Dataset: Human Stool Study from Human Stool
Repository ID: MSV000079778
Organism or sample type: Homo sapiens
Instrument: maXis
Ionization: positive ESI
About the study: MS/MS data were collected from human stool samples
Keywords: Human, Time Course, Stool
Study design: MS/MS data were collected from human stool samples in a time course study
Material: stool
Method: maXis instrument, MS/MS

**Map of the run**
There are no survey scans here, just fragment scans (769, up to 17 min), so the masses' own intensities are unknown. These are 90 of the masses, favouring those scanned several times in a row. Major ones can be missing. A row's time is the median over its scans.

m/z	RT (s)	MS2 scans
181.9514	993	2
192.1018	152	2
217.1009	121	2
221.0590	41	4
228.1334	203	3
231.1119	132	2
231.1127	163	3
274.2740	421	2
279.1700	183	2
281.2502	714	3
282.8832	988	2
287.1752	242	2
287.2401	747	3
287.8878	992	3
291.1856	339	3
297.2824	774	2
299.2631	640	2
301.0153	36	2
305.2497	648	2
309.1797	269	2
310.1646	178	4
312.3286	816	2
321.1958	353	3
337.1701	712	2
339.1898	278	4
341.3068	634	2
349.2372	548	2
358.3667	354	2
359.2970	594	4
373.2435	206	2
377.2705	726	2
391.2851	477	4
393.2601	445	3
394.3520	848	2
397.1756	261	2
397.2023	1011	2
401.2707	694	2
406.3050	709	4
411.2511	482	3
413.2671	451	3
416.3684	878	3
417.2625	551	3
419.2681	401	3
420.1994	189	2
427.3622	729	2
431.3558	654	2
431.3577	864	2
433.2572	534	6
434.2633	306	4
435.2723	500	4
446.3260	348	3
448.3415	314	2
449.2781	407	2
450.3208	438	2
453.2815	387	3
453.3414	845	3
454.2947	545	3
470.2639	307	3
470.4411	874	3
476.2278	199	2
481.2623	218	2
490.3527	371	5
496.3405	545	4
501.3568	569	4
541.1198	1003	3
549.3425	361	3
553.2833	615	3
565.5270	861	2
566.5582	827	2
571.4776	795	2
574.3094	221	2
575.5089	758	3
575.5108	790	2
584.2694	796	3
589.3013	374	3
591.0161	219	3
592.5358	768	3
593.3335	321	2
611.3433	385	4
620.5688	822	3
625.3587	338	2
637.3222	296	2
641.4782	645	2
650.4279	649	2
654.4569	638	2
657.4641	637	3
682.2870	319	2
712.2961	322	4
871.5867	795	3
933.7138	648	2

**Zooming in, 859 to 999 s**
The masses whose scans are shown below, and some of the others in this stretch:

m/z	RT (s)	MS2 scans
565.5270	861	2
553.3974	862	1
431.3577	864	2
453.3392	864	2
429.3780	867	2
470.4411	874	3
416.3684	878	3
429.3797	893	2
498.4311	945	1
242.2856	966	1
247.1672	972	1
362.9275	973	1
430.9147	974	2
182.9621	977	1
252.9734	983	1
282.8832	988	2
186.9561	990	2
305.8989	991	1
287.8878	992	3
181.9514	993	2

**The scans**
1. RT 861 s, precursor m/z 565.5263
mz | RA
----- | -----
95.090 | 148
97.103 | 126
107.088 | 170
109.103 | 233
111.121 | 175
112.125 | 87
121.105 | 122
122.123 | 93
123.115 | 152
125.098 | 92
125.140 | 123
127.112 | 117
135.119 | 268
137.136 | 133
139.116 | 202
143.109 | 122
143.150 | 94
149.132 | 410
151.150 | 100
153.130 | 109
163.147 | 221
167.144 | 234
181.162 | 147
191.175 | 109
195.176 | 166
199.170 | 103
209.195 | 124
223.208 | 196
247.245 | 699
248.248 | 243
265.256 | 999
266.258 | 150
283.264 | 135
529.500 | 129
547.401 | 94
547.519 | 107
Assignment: Mass differences fit H2O to 547.519. By mass alone: 151.150 C11H19+, 135.119 C10H15+, 125.098 C8H13O+, 109.103 C8H13+, 107.088 C8H11+, 97.103 C7H13+. No formula scored well. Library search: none.

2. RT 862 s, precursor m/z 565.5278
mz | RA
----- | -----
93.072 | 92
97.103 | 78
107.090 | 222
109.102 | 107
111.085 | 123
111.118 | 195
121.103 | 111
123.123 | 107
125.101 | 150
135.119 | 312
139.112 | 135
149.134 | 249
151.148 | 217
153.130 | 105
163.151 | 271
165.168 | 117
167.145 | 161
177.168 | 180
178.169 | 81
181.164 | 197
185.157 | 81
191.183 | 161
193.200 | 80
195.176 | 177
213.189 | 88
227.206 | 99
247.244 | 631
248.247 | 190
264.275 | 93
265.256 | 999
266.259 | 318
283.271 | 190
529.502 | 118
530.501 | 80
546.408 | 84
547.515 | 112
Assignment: By mass alone: 163.151 C12H19+, 153.130 C10H17O+, 149.134 C11H17+, 121.103 C9H13+, 111.118 C8H15+, 109.102 C8H13+, 97.103 C7H13+, 93.072 C7H9+. No formula scored well. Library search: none.

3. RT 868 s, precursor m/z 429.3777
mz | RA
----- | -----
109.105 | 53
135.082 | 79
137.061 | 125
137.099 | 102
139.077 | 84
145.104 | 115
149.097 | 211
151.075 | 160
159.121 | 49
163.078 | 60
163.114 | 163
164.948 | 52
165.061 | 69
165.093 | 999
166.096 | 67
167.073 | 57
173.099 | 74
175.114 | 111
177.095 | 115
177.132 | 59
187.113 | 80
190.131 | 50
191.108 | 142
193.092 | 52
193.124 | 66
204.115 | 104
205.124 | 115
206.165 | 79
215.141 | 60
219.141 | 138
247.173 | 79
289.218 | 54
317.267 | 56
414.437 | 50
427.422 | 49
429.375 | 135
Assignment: Tentative composition C29H49O2+. Likely class: Prenol lipids. This scan alone may not settle the call.
Possible structures (probability): CC(C)=CCCC(C)CCCC(C)CCCC1(C)CCc2c(C)c(O)c(C)c(C)c2O1 as [M+H]+ 0.30; 13-hydroxy-alpha-tocopherol, Cc1c(C)c2c(c(C)c1O)CCC(C)(CCCC(C)CCCC(C)CCCC(C)CO)O2 as [M+H-H2O]+ 0.04; Cc1c(C)c2c(c(C)c1O)CCC(C)(CCCC(C)CCCC(C)CCC1CC1C)O2 as [M+H]+ 0.03; none of these 0.63
Fragment ions: 135.082: C9H11O+; 137.061: C8H9O2+; 139.077: C8H11O2+; 145.104: C11H13+; 149.097: C10H13O+; 151.075: C9H11O2+; 163.078: C10H11O2+; 163.114: C11H15O+; 165.093: C10H13O2+; 175.114: C12H15O+; 187.113: C13H15O+; 191.108: C12H15O2+; 193.124: C12H17O2+; 205.124: C13H17O2+; 219.141: C14H19O2+; 247.173: C16H23O2+; 289.218: C19H29O2+; 429.375: C29H49O2+ (precursor)

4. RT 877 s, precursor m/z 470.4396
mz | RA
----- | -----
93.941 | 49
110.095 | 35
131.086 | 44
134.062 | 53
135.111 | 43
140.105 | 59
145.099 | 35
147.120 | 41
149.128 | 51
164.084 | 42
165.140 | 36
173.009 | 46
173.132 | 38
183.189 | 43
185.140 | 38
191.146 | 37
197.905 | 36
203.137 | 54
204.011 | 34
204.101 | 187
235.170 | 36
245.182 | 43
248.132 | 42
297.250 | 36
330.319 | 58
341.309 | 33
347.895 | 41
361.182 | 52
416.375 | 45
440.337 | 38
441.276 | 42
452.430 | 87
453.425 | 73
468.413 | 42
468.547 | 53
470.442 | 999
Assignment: Mass differences fit H2O to 452.430. By mass alone: 149.128 C6H17N2O2+, 131.086 C10H11+. No formula scored well. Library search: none.

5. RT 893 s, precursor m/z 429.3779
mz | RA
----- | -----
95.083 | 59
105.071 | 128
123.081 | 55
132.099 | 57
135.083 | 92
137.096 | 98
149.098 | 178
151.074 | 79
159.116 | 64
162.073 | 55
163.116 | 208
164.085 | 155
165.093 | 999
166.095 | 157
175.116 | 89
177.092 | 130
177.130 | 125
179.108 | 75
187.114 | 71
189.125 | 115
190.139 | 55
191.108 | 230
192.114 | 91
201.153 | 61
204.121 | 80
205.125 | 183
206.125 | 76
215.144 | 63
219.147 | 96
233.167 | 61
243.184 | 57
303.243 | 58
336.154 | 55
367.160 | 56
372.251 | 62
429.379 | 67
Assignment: Tentative composition C29H49O2+. This scan alone may not settle the call.
Fragment ions: 105.071: C8H9+; 123.081: C8H11O+; 137.096: C9H13O+; 149.098: C10H13O+; 159.116: C12H15+; 165.093: C10H13O2+; 177.092: C11H13O2+; 177.130: C12H17O+; 179.108: C11H15O2+; 187.114: C13H15O+; 191.108: C12H15O2+; 205.125: C13H17O2+; 215.144: C15H19O+; 429.379: C29H49O2+ (precursor)

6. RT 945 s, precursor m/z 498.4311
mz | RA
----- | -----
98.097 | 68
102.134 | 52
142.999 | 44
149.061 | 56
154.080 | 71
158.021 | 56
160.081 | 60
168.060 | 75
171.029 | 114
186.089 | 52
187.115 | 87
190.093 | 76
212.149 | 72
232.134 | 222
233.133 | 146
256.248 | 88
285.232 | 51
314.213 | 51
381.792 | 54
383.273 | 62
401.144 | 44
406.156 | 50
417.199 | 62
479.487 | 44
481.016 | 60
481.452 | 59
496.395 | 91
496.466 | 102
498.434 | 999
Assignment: By mass alone: 142.999 C5H3O5+, 98.097 C6H12N+. No formula scored well. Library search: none.

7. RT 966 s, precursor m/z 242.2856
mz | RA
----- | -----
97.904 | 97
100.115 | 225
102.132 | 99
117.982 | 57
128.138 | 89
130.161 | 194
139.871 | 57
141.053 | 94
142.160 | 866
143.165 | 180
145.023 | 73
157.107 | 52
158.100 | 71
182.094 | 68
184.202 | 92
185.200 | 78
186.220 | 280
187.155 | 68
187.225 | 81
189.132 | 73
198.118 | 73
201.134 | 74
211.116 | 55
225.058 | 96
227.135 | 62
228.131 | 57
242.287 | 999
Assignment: The ion is C16H36N+. Likely class: Organonitrogen compounds. This scan alone may not settle the call.
Fragment ions: 130.161: C8H20N+; 142.160: C9H20N+; 186.220: C12H28N+ (loss of C4H8); 242.287: C16H36N+ (precursor)

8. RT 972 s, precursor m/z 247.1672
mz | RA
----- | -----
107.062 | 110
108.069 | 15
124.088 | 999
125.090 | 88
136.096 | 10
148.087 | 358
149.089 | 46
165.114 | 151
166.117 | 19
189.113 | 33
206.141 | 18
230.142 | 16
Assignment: Tentative composition C12H19N6+.
Fragment ions: 107.062: C6H7N2+; 124.088: C6H10N3+; 148.087: C8H10N3+ (loss of C4H9N3); 165.114: C8H13N4+ (loss of C4H6N2)

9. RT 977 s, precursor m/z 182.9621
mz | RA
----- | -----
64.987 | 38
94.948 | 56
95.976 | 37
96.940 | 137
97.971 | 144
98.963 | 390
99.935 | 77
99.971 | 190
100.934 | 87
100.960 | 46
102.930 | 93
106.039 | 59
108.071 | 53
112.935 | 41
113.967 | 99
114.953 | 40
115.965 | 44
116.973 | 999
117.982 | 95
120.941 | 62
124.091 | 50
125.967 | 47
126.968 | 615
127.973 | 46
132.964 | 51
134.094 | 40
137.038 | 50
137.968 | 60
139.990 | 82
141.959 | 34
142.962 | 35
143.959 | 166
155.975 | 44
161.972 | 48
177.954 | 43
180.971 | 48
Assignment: Likely inorganic or metal-containing ion.

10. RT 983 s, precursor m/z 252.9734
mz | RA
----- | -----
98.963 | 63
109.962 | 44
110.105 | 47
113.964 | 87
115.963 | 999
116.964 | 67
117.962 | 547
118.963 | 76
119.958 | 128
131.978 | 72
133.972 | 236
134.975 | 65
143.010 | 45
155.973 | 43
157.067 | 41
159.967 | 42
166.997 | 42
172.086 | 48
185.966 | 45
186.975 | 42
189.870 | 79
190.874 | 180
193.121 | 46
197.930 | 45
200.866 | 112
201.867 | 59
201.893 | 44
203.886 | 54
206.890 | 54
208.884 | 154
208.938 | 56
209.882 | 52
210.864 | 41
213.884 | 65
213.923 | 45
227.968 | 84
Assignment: Likely inorganic or metal-containing ion.

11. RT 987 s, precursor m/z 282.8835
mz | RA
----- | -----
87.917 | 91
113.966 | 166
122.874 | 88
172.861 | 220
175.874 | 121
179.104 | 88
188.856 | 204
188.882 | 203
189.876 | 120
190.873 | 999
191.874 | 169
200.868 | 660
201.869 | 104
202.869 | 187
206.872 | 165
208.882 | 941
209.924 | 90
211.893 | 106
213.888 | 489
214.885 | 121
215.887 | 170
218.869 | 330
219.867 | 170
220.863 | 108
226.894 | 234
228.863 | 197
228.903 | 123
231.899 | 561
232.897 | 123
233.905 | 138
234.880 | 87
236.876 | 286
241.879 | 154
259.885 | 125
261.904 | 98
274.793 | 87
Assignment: Likely inorganic or metal-containing ion.

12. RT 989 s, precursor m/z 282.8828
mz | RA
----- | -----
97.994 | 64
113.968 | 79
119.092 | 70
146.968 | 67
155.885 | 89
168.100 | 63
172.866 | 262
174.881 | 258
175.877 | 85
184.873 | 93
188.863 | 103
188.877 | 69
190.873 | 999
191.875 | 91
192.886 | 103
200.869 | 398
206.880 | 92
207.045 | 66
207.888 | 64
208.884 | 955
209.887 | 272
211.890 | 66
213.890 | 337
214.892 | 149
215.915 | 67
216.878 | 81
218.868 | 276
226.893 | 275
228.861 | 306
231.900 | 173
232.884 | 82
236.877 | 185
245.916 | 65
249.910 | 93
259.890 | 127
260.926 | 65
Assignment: Likely inorganic or metal-containing ion.

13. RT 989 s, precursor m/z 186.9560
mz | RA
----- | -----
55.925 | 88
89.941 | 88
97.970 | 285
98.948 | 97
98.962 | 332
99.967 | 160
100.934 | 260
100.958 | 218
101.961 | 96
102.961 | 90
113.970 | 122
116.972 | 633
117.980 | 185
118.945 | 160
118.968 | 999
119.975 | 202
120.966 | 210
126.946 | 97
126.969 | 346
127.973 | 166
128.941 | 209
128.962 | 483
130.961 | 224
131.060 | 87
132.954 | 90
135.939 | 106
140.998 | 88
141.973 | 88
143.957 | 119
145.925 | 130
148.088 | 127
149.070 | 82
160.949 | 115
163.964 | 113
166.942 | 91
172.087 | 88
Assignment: Likely inorganic or metal-containing ion.

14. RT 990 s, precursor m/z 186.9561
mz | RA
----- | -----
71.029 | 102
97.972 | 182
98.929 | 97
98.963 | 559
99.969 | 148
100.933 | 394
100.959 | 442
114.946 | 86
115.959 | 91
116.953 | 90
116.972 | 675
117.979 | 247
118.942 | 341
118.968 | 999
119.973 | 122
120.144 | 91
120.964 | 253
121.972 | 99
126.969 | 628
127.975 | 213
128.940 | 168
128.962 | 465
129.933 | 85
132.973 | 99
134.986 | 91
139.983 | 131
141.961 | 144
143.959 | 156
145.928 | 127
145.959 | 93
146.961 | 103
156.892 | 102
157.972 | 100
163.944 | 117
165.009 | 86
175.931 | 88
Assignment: Likely inorganic or metal-containing ion.

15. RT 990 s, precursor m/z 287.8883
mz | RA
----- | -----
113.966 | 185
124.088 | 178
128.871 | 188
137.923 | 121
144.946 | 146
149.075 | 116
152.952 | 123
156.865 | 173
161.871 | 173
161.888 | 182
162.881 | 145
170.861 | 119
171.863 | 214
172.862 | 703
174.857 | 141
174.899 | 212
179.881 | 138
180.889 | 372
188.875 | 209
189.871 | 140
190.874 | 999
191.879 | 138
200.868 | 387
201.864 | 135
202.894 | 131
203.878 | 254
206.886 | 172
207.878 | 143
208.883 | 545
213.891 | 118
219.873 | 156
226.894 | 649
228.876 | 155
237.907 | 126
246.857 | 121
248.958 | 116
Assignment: Likely inorganic or metal-containing ion. This scan alone may not settle the call.

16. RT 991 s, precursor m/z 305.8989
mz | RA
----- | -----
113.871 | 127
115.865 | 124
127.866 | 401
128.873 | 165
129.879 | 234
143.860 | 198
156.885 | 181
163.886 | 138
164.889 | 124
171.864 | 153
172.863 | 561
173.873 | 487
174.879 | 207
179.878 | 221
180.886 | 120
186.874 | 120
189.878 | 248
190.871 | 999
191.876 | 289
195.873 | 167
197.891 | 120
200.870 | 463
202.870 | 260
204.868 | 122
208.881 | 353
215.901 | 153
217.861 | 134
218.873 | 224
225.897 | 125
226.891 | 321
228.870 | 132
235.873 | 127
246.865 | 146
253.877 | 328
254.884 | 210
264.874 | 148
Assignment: Likely inorganic or metal-containing ion.

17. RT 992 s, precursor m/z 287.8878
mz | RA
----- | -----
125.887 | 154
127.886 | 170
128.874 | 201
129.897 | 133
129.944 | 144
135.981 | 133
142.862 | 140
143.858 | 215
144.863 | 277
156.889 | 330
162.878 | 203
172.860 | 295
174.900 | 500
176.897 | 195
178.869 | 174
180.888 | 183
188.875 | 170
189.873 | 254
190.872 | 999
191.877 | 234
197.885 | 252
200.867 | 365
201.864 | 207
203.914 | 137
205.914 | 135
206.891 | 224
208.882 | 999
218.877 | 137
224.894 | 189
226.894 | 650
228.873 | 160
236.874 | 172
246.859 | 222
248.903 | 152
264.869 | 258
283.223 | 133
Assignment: Likely inorganic or metal-containing ion. This scan alone may not settle the call.

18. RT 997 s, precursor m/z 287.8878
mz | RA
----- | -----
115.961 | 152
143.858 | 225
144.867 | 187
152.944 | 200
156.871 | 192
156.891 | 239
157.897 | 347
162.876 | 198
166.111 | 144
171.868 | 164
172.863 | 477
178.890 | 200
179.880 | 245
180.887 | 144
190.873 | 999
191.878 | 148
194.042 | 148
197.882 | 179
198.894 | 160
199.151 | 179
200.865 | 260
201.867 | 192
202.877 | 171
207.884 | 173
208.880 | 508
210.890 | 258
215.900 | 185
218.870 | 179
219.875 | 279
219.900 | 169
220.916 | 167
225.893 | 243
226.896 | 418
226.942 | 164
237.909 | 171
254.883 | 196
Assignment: Likely inorganic or metal-containing ion. This scan alone may not settle the call.

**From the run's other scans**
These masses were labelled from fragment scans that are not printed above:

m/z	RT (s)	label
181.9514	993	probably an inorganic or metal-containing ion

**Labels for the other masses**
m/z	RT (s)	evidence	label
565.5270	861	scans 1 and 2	no label
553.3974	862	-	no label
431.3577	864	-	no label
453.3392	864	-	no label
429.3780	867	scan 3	tentatively C29H49O2+
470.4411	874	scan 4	no label
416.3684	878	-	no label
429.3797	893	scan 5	tentatively C29H49O2+
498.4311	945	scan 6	no label
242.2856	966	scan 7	probably C16H36N+
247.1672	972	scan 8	tentatively C12H19N6+
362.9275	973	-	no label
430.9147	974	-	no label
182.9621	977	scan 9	probably an inorganic or metal-containing ion
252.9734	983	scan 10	probably an inorganic or metal-containing ion
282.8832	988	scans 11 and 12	probably an inorganic or metal-containing ion
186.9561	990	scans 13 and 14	probably an inorganic or metal-containing ion
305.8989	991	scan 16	probably an inorganic or metal-containing ion
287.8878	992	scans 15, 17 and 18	probably an inorganic or metal-containing ion